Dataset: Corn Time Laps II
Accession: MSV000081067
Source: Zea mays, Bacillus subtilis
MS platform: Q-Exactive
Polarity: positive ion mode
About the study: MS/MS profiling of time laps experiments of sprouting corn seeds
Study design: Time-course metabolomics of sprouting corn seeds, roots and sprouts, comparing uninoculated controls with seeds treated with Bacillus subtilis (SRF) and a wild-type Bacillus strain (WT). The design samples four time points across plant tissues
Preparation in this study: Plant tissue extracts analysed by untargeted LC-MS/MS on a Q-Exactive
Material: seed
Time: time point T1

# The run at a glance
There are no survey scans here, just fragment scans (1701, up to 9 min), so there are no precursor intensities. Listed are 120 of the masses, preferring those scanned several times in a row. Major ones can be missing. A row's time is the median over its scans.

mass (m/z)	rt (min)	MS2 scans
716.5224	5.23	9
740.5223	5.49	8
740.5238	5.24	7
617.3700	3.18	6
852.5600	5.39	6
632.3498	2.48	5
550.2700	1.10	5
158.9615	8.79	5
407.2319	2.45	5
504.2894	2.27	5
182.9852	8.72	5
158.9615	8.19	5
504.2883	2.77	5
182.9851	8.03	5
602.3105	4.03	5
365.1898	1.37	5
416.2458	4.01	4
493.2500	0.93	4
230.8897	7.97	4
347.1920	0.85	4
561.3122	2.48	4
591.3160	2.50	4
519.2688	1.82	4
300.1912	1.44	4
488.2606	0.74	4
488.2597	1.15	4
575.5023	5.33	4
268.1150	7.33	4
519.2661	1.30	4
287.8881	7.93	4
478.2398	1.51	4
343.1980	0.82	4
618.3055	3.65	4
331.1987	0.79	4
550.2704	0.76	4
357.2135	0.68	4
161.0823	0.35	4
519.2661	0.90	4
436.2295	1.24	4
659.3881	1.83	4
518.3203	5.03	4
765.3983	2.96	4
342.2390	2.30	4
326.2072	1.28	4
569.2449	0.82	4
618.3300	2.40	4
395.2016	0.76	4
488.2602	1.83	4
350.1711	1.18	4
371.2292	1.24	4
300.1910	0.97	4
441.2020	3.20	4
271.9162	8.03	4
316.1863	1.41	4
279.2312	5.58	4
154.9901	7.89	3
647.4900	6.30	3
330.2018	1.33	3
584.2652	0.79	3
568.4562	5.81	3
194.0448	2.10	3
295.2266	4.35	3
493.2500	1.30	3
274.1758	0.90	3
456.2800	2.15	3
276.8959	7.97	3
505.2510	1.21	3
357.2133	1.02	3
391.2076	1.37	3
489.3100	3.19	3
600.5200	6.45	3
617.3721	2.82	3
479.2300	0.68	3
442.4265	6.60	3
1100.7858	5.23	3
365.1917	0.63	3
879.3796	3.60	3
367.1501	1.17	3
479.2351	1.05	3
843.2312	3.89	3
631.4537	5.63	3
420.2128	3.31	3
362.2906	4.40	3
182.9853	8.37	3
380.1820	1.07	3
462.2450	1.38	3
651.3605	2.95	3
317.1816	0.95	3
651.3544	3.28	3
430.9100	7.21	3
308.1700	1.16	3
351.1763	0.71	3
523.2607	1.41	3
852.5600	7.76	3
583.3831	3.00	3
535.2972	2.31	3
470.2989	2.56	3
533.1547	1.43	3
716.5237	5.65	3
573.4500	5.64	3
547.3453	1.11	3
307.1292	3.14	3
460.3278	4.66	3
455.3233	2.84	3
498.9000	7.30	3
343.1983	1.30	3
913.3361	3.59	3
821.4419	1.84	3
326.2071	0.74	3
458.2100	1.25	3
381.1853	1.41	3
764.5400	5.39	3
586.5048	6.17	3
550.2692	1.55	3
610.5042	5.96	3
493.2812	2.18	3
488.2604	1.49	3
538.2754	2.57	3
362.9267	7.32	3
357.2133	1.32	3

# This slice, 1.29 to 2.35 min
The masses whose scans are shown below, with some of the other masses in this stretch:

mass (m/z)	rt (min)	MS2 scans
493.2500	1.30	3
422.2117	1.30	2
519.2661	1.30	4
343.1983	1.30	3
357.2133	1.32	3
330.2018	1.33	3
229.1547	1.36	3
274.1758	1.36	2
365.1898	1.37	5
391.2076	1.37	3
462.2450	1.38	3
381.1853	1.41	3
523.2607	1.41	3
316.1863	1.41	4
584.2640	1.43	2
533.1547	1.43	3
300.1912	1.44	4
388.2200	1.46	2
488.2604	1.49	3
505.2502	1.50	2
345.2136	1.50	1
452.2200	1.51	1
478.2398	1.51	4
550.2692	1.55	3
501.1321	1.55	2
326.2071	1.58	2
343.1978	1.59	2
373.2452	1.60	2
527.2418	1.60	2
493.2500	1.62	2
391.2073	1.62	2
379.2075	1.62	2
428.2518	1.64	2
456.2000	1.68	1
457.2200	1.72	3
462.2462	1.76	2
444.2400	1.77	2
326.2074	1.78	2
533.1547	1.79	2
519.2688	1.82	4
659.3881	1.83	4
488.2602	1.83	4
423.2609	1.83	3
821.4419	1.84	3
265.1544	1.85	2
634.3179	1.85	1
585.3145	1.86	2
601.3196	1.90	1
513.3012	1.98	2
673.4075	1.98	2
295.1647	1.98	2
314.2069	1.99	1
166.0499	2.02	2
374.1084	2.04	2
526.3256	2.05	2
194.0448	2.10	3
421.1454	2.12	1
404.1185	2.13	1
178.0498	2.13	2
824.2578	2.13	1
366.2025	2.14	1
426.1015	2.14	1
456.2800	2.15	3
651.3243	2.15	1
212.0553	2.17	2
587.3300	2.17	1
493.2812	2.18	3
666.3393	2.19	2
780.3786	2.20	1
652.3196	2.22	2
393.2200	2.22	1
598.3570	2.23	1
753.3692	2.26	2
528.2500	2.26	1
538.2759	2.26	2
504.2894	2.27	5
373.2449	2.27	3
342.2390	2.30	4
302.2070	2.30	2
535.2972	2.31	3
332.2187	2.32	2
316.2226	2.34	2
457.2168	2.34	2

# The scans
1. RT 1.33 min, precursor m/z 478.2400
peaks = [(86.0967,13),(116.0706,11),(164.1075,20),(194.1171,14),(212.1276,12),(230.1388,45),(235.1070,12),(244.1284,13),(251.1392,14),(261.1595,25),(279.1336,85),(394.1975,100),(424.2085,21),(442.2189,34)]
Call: Losses from the precursor: 2 H2O to 442.2189, 3 H2O to 424.2085. Small ions: 164.1075 C10H14NO+, 116.0706 C5H10NO2+, 86.0967 C5H12N+.

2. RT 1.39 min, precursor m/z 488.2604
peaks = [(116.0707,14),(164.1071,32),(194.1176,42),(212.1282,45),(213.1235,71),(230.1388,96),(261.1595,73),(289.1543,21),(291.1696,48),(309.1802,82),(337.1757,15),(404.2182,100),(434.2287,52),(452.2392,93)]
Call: Losses from the precursor: 2 H2O to 452.2392, 3 H2O to 434.2287. Likely formula C22H37N3O9 ([M+H]+, ion C22H38N3O9+). Estimated probability 0.85.
Ranked candidates for C22H37N3O9 [M+H]+: CC(C)CC(NCC(=O)C(O)C(O)C(O)CO)C(=O)N1CCCC1C(=O)N1CCCC1C(=O)O (in silico): 9% | CCC(C)C(NCC(=O)C(O)C(O)C(O)CO)C(=O)N1CCCC1C(=O)N1CCCC1C(=O)O (in silico): 5% | none of these: 86%

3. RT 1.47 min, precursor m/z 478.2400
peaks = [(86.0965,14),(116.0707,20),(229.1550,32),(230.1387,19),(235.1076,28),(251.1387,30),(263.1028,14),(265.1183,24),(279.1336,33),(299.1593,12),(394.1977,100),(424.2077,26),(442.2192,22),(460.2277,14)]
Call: Losses from the precursor: H2O to 460.2277, 2 H2O to 442.2192, 3 H2O to 424.2077. Small ions: 116.0707 C5H10NO2+, 86.0965 C5H12N+.

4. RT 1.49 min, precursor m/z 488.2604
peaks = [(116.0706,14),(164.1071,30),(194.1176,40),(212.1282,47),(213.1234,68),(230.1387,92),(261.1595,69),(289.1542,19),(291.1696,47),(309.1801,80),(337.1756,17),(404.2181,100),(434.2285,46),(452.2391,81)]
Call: Losses from the precursor: 2 H2O to 452.2391, 3 H2O to 434.2285. Assigned product ions: 452.2391 C22H34N3O7+, 404.2181 C21H30N3O5+, 230.1387 C11H20NO4+. Likely formula C22H37N3O9 ([M+H]+, ion C22H38N3O9+). Estimated probability 0.85.
Ranked candidates for C22H37N3O9 [M+H]+: CC(C)CC(NCC(=O)C(O)C(O)C(O)CO)C(=O)N1CCCC1C(=O)N1CCCC1C(=O)O (in silico): 9% | CCC(C)C(NCC(=O)C(O)C(O)C(O)CO)C(=O)N1CCCC1C(=O)N1CCCC1C(=O)O (in silico): 5% | none of these: 86%

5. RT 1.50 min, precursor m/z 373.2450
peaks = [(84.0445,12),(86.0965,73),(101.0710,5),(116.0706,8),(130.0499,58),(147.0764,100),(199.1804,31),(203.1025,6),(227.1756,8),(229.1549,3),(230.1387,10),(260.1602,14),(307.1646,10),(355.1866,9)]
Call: Likely formula C17H32N4O5 ([M+H]+, ion C17H33N4O5+). Estimated probability 0.98. Class: Polypeptides.
Ranked candidates for C17H32N4O5 [M+H]+: Leu-Leu-Gln, CC(C)CC(N)C(=O)NC(CC(C)C)C(=O)NC(CCC(N)=O)C(=O)O: 12% | Ile-Ile-Gln, CCC(C)C(N)C(=O)NC(C(=O)NC(CCC(N)=O)C(=O)O)C(C)CC: 9% | Leu-Ile-Gln, CCC(C)C(NC(=O)C(N)CC(C)C)C(=O)NC(CCC(N)=O)C(=O)O: 8% | Ile-Leu-Gln, CCC(C)C(N)C(=O)NC(CC(C)C)C(=O)NC(CCC(N)=O)C(=O)O: 7% | none of these: 64%

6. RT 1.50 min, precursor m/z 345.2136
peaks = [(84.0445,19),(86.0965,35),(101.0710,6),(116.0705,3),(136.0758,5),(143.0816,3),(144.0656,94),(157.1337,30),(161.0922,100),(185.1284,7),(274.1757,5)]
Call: Likely formula C15H28N4O5 ([M+H]+, ion C15H29N4O5+). Estimated probability 0.83. Class: Polypeptides.

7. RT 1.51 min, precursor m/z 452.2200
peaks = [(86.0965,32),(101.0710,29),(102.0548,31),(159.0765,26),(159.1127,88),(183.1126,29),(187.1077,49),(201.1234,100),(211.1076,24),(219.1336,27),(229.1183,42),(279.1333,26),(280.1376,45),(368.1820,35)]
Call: Small ions: 102.0548 C4H8NO2+, 101.0710 C4H9N2O+, 86.0965 C5H12N+. Often a marker: 86.0965 (leucine or isoleucine immonium); isomers are possible. Candidate ion formulas, none certain: C22H34N3O5S+, score 0.08.

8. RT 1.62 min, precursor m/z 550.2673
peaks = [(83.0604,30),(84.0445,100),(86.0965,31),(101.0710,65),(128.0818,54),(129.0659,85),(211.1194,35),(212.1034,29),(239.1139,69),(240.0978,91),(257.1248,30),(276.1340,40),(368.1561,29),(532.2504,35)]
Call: Best ion formula, uncertain: C22H40N5O11+. This scan alone may not settle the call. Estimated probability 0.64.

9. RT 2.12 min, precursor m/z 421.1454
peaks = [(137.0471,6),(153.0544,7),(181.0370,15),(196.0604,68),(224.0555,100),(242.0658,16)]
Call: Likely COc1ccc2c(c1OC)OC(OC1OC(CO)C(O)C(O)C1O)C(=O)N2O or a close isomer (C16H21NO11, [M+NH4]+). Estimated probability 0.72. Class: Organooxygen compounds.

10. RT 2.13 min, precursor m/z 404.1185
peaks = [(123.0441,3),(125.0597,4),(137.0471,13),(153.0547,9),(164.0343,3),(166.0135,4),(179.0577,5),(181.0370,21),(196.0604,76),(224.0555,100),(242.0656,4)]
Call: Appears at about the same time as scan 9, and the two masses fit one molecule, C16H21NO11, as [M+NH4]+ there and [M+H]+ here. Losses from the precursor: C6H12O6 to 224.0555. Tentatively COc1ccc2c(c1OC)OC(OC1OC(CO)C(O)C(O)C1O)C(=O)N2O or a related isomer (C16H21NO11, [M+H]+). Estimated probability 0.58.

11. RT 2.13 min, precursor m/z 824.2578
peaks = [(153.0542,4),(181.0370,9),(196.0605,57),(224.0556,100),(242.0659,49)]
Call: Appears at about the same time as scan 9, and the two masses fit one molecule, C16H21NO11, as [M+NH4]+ there and [2M+NH4]+ here. So this ion is probably C32H46N3O22+.

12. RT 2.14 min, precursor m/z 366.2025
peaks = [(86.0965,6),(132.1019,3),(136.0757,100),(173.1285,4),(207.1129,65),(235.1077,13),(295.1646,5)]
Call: Assigned product ions: 295.1646 C15H23N2O4+, 235.1077 C12H15N2O3+, 207.1129 C11H15N2O2+, 136.0757 C8H10NO+, 86.0965 C5H12N+. Tentatively Ala-Tyr-Leu, CC(C)CC(NC(=O)C(Cc1ccc(O)cc1)NC(=O)C(C)N)C(=O)O or a related isomer (C18H27N3O5, [M+H]+). Estimated probability 0.52.

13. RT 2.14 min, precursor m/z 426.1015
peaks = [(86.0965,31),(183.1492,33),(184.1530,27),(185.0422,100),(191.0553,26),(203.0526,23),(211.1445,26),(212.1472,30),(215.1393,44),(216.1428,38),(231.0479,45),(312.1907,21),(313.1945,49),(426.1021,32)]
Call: Appears at about the same time as scan 9, and the two masses fit one molecule, C16H21NO11, as [M+NH4]+ there and [M+Na]+ here. The ion is then C16H21NNaO11+.
Ranked candidates for C16H21NO11 [M+Na]+: COc1ccc2c(c1OC)OC(OC1OC(CO)C(O)C(O)C1O)C(=O)N2O: 38% | COc1ccc2c(c1)OC(O)(C1(O)C(O)OC(CO)C(O)C1O)C(=O)N2OC: 4% | COc1cc2c(cc1OC)N(O)C(=O)C(OC1OC(CO)C(O)C(O)C1O)O2 (in silico): 3% | COc1c(CO)ccc2c1OC(OC1OC(CO)C(O)C(O)C1O)C(=O)N2O: 3% | none of these: 52%

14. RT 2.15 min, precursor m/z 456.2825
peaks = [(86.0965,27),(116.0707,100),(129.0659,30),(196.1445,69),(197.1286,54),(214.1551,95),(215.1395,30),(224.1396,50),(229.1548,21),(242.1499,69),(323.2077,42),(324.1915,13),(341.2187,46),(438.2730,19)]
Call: Losses from the precursor: H2O to 438.2730. Fragment formulas: 242.1499 C11H20N3O3+, 224.1396 C11H18N3O2+, 214.1551 C10H20N3O2+, 197.1286 C10H17N2O2+, 196.1445 C10H18N3O+, 116.0707 C5H10NO2+. Tentatively Gln-Leu-Val-Pro, CC(C)CC(NC(=O)C(N)CCC(N)=O)C(=O)NC(C(=O)N1CCCC1C(=O)O)C(C)C or a related isomer (C21H37N5O6, [M+H]+). Estimated probability 0.51.
Ranked candidates for C21H37N5O6 [M+H]+: Gln-Leu-Val-Pro, CC(C)CC(NC(=O)C(N)CCC(N)=O)C(=O)NC(C(=O)N1CCCC1C(=O)O)C(C)C: 26% | CCC(C)C(NC(=O)C(N)CCC(N)=O)C(=O)NC(C(=O)N1CCCC1C(=O)O)C(C)C (in silico): 3% | none of these: 71%

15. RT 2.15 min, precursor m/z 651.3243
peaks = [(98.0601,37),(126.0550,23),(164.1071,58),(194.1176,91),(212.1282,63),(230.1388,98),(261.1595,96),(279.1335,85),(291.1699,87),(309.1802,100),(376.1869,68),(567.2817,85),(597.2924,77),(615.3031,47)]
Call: Losses from the precursor: 2 H2O to 615.3031, 3 H2O to 597.2924. Likely formula C31H46N4O11 ([M+H]+, ion C31H47N4O11+). Estimated probability 0.81.

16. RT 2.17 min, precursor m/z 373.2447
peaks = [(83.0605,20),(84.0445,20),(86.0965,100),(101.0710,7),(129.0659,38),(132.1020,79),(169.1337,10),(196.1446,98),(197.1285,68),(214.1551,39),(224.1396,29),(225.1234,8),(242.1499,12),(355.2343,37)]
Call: Losses from the precursor: H2O to 355.2343. Likely formula C17H32N4O5 ([M+H]+, ion C17H33N4O5+). Estimated probability 1.00. Class: Carboxylic acids and derivatives.
Ranked candidates for C17H32N4O5 [M+H]+: Gln-Ile-Leu, CCC(C)C(NC(=O)C(N)CCC(N)=O)C(=O)NC(CC(C)C)C(=O)O: 13% | Gln-Leu-Leu, CC(C)CC(NC(=O)C(CC(C)C)NC(=O)C(N)CCC(N)=O)C(=O)O: 12% | Gln-Leu-Ile, CCC(C)C(NC(=O)C(CC(C)C)NC(=O)C(N)CCC(N)=O)C(=O)O: 8% | Gln-Ile-Ile, CCC(C)C(NC(=O)C(NC(=O)C(N)CCC(N)=O)C(C)CC)C(=O)O: 6% | none of these: 61%

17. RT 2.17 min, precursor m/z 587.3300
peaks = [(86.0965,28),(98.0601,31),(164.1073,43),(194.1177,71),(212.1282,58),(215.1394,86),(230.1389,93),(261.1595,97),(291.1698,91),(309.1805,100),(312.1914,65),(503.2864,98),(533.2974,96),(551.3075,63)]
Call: Losses from the precursor: 2 H2O to 551.3075, 3 H2O to 533.2974. Small ions: 164.1073 C10H14NO+, 86.0965 C5H12N+. Often a marker: 86.0965 (leucine or isoleucine immonium); isomers are possible.

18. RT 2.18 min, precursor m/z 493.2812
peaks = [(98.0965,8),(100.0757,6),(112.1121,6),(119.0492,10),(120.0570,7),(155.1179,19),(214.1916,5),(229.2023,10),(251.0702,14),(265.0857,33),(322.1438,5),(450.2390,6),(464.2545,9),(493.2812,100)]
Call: Tentatively O=C1C2c3cc(ccc3OC2c2ccc(O)cc2)C2CC(O)=NCCCN1CCCCNCCCN2 or a related isomer (C28H36N4O4, [M+H]+). Estimated probability 0.52. Class: 2-arylbenzofuran flavonoids.
Ranked candidates for C28H36N4O4 [M+H]+: O=C1C2c3cc(ccc3OC2c2ccc(O)cc2)C2CC(O)=NCCCN1CCCCNCCCN2: 35% | O=C1CC2NCCCNCCCCN(CCCN1)C(=O)C=Cc1ccc(O)c(c1)Oc1ccc2cc1: 12% | O=C1CC2NCCCNCCCCN(CCCN1)C(=O)C1c3c(cccc32)OC1c1ccc(O)cc1: 11% | O=C1CC2NCCCCNCCCN(CCCN1)C(=O)C1c3cc2ccc3OC1c1ccc(O)cc1: 6% | none of these: 36%

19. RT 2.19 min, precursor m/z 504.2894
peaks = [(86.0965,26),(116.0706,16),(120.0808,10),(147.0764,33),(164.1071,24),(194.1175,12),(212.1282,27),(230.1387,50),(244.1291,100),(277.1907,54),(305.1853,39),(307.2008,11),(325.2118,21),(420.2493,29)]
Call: Best ion formula, uncertain: C23H42N3O9+. Estimated probability 0.68.

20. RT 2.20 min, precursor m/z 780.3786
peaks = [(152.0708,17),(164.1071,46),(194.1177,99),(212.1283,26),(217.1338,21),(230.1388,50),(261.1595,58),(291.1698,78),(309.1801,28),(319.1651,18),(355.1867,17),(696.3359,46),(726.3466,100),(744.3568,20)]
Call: Losses from the precursor: 2 H2O to 744.3568, 3 H2O to 726.3466.

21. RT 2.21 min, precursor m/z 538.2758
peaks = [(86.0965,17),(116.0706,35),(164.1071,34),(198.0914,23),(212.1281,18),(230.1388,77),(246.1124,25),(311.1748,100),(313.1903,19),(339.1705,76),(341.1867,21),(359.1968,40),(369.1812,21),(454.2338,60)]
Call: Likely formula C26H39N3O9 ([M+H]+, ion C26H40N3O9+). Estimated probability 0.76.
Ranked candidates for C26H39N3O9 [M+H]+: CC(C)CC(NCC(=O)C(O)C(O)C(O)CO)C(=O)NC(Cc1ccccc1)C(=O)N1CCCC1C(=O)O (in silico): 10% | none of these: 90%

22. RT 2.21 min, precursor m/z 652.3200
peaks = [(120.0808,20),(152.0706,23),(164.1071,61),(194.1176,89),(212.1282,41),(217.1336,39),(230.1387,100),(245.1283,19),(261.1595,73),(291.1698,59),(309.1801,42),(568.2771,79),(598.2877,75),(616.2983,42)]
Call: Losses from the precursor: 2 H2O to 616.2983, 3 H2O to 598.2877. Likely formula C30H45N5O11 ([M+H]+, ion C30H46N5O11+). Estimated probability 0.73.

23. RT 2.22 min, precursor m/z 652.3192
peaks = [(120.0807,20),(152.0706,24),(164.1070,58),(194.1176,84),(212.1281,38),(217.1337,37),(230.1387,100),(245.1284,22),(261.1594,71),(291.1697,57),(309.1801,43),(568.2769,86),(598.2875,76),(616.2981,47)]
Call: Losses from the precursor: 2 H2O to 616.2981, 3 H2O to 598.2875. Likely formula C30H45N5O11 ([M+H]+, ion C30H46N5O11+). Estimated probability 0.73.

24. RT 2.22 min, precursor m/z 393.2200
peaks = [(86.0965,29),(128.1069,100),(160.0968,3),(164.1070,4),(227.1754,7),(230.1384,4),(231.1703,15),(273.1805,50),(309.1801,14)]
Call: Likely formula C17H32N2O8 ([M+H]+, ion C17H33N2O8+). Estimated probability 0.87. Class: Carboxylic acids and derivatives.

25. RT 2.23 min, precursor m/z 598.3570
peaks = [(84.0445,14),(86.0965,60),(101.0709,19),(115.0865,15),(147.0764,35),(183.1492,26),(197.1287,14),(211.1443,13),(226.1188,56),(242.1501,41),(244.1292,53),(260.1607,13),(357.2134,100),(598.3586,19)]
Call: Likely formula C27H47N7O8 ([M+H]+, ion C27H48N7O8+). This scan alone may not settle the call. Estimated probability 0.76.

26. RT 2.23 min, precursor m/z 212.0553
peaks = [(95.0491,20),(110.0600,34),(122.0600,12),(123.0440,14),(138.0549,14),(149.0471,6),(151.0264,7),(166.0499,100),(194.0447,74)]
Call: Losses from the precursor: H2O to 194.0447, CH2O2 to 166.0499, C2H2O3 to 138.0549. Assigned product ions: 194.0447 C9H8NO4+, 166.0499 C8H8NO3+, 110.0600 C6H8NO+, 95.0491 C6H7O+. Likely DIMBOA, COc1ccc2c(c1)OC(O)C(=O)N2O (C9H9NO5, [M+H]+). Estimated probability 0.80.
Ranked candidates for C9H9NO5 [M+H]+: DIMBOA, COc1ccc2c(c1)OC(O)C(=O)N2O: 80% | none of these: 20%

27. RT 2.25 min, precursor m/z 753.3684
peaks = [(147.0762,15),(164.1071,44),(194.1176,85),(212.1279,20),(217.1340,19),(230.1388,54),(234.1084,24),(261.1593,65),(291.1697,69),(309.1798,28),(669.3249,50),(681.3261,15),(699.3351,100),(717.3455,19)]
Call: Losses from the precursor: 2 H2O to 717.3455, 3 H2O to 699.3351. Small ions: 147.0762 C5H11N2O3+.

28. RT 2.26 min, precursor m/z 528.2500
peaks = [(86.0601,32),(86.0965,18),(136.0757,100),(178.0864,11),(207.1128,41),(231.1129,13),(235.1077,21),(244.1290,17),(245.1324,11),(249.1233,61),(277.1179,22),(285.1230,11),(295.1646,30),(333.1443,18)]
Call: Best ion formula, uncertain: C29H35N3NaO5+. Another ion of the same compound would help confirm this. Estimated probability 0.55.

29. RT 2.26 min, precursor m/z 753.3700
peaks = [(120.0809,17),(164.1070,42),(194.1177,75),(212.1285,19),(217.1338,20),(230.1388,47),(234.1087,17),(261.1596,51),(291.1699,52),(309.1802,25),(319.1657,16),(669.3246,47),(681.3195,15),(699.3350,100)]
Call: Small ions: 120.0809 C8H10N+. Often a marker: 120.0809 (phenylalanine immonium); isomers are possible.

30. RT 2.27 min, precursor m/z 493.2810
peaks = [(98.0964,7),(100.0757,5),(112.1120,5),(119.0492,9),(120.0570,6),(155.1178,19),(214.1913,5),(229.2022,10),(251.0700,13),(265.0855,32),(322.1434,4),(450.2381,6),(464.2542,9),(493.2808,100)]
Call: Tentatively O=C1C2c3cc(ccc3OC2c2ccc(O)cc2)C2CC(O)=NCCCN1CCCCNCCCN2 or a related isomer (C28H36N4O4, [M+H]+). Estimated probability 0.52. Class: 2-arylbenzofuran flavonoids.
Ranked candidates for C28H36N4O4 [M+H]+: O=C1C2c3cc(ccc3OC2c2ccc(O)cc2)C2CC(O)=NCCCN1CCCCNCCCN2: 35% | O=C1CC2NCCCNCCCCN(CCCN1)C(=O)C=Cc1ccc(O)c(c1)Oc1ccc2cc1: 12% | O=C1CC2NCCCNCCCCN(CCCN1)C(=O)C1c3c(cccc32)OC1c1ccc(O)cc1: 11% | O=C1CC2NCCCCNCCCN(CCCN1)C(=O)C1c3cc2ccc3OC1c1ccc(O)cc1: 6% | none of these: 36%

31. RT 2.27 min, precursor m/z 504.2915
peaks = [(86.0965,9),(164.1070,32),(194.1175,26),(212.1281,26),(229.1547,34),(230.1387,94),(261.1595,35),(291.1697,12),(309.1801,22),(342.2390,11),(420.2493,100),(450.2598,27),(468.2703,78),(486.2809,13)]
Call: Losses from the precursor: H2O to 486.2809, 2 H2O to 468.2703, 3 H2O to 450.2598, C6H10O5 to 342.2390. Best ion formula, uncertain: C23H42N3O9+. Estimated probability 0.56.

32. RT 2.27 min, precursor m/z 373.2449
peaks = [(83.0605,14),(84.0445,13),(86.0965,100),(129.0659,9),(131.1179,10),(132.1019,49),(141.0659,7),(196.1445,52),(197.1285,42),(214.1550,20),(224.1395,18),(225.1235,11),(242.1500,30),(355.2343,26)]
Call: Losses from the precursor: H2O to 355.2343. Peaks explained: 196.1445 C10H18N3O+, 132.1019 C6H14NO2+, 86.0965 C5H12N+. Tentatively Gln-Leu-Ile, CCC(C)C(NC(=O)C(CC(C)C)NC(=O)C(N)CCC(N)=O)C(=O)O or a related isomer (C17H32N4O5, [M+H]+). Estimated probability 0.51. Class: Carboxylic acids and derivatives.

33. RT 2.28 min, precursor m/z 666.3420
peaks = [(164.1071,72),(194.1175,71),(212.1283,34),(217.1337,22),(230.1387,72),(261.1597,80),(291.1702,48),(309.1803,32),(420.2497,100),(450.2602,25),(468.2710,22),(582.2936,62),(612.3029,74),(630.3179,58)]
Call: Unknown.

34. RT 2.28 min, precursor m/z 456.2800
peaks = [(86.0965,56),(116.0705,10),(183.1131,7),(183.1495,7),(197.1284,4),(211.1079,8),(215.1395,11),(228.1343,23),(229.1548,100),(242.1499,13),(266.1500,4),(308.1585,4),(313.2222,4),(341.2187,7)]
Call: Likely formula C21H37N5O6 ([M+H]+, ion C21H38N5O6+). This scan alone may not settle the call. Estimated probability 0.90.
Ranked candidates for C21H37N5O6 [M+H]+: Gln-Leu-Val-Pro, CC(C)CC(NC(=O)C(N)CCC(N)=O)C(=O)NC(C(=O)N1CCCC1C(=O)O)C(C)C: 21% | none of these: 79%

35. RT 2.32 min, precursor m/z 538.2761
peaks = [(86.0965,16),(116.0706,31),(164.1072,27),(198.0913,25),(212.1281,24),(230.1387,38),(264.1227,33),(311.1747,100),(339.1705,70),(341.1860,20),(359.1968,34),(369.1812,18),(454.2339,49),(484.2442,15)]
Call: Losses from the precursor: 3 H2O to 484.2442. Likely formula C26H39N3O9 ([M+H]+, ion C26H40N3O9+). Estimated probability 0.76.
Ranked candidates for C26H39N3O9 [M+H]+: CC(C)CC(NCC(=O)C(O)C(O)C(O)CO)C(=O)NC(Cc1ccccc1)C(=O)N1CCCC1C(=O)O (in silico): 10% | none of these: 90%

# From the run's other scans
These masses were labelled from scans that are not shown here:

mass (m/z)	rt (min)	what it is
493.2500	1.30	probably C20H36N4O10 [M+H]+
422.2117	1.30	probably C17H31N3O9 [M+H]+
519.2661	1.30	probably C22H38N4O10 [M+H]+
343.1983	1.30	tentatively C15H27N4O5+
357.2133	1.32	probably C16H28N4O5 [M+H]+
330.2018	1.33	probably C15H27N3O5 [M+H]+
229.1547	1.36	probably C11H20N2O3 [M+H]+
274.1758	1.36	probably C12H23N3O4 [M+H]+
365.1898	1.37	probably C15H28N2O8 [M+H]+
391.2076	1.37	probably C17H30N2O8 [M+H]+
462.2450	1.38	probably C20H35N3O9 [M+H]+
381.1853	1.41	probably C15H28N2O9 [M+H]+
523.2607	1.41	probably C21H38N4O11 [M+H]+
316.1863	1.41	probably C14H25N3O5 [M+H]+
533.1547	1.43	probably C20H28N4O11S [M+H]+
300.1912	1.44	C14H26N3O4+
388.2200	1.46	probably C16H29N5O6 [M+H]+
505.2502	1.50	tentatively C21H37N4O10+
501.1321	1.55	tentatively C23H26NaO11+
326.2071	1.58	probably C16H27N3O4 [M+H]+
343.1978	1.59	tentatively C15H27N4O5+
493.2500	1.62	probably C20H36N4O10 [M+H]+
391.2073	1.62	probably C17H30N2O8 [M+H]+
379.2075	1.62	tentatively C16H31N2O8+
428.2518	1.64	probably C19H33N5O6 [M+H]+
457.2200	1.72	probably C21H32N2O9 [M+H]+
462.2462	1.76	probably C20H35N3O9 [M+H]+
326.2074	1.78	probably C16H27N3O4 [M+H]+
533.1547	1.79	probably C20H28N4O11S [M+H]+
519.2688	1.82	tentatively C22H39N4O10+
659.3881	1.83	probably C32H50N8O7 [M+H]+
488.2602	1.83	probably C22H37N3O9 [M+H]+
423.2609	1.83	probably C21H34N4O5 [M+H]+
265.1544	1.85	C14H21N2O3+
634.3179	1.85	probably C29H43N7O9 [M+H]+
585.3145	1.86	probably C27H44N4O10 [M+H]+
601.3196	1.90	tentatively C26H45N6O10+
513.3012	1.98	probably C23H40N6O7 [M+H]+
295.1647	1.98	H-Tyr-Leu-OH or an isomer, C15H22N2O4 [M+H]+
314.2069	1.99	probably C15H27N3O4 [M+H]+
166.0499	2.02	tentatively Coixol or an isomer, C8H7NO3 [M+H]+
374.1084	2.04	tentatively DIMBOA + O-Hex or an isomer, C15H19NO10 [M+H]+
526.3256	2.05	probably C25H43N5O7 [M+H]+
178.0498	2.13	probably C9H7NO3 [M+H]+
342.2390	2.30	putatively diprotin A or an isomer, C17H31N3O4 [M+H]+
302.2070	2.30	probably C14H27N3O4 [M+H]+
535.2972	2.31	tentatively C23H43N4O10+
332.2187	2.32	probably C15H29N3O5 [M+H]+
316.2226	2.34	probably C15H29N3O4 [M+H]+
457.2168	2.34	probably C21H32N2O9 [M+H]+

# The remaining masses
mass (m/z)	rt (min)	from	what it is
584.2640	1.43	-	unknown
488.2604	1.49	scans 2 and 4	probably C22H37N3O9 [M+H]+
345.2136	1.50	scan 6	probably C15H28N4O5 [M+H]+
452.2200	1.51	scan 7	unknown
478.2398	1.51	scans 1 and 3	unknown
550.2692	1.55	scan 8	tentatively C22H40N5O11+
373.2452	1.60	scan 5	probably C17H32N4O5 [M+H]+
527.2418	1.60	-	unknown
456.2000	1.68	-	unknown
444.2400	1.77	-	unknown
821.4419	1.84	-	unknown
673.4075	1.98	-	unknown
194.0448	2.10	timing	probably [M+H-H2O]+ of the molecule that gives 212.0553 (likely DIMBOA)
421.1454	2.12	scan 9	likely COc1ccc2c(c1OC)OC(OC1OC(CO)C(O)C(O)C1O)C(=O)N2O or an isomer, C16H21NO11 [M+NH4]+
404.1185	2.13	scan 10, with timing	probably [M+H]+ of the molecule that gives 421.1454 (C16H21NO11)
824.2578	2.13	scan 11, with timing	probably [2M+NH4]+ of the molecule that gives 421.1454 (C16H21NO11)
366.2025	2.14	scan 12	tentatively Ala-Tyr-Leu or an isomer, C18H27N3O5 [M+H]+
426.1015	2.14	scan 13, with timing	probably [M+Na]+ of the molecule that gives 421.1454 (C16H21NO11)
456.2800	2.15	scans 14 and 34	tentatively Gln-Leu-Val-Pro or an isomer, C21H37N5O6 [M+H]+
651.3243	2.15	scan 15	probably C31H46N4O11 [M+H]+
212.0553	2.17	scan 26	likely DIMBOA, C9H9NO5 [M+H]+
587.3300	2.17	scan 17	unknown
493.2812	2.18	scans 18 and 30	tentatively O=C1C2c3cc(ccc3OC2c2ccc(O)cc2)C2CC(O)=NCCCN1CCCCNCCCN2 or an isomer, C28H36N4O4 [M+H]+
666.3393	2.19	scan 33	unknown
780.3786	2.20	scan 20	unknown
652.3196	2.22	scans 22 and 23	probably C30H45N5O11 [M+H]+
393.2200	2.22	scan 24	probably C17H32N2O8 [M+H]+
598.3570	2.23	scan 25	probably C27H47N7O8 [M+H]+
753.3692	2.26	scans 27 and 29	unknown
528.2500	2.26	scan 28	tentatively C29H35N3NaO5+
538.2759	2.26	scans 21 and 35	probably C26H39N3O9 [M+H]+
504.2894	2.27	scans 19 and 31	tentatively C23H42N3O9+
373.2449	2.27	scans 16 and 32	tentatively Gln-Leu-Ile or an isomer, C17H32N4O5 [M+H]+

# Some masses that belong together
- At 2.12 min, 4 masses probably come from one molecule, likely COc1ccc2c(c1OC)OC(OC1OC(CO)C(O)C(O)C1O)C(=O)N2O or an isomer (C16H21NO11): 421.1454 [M+NH4]+, 404.1185 [M+H]+, 426.1015 [M+Na]+ and 824.2578 [2M+NH4]+.
- At 2.17 min, 2 masses probably come from one molecule, likely DIMBOA (C9H9NO5): 212.0553 [M+H]+ and 194.0448 [M+H-H2O]+.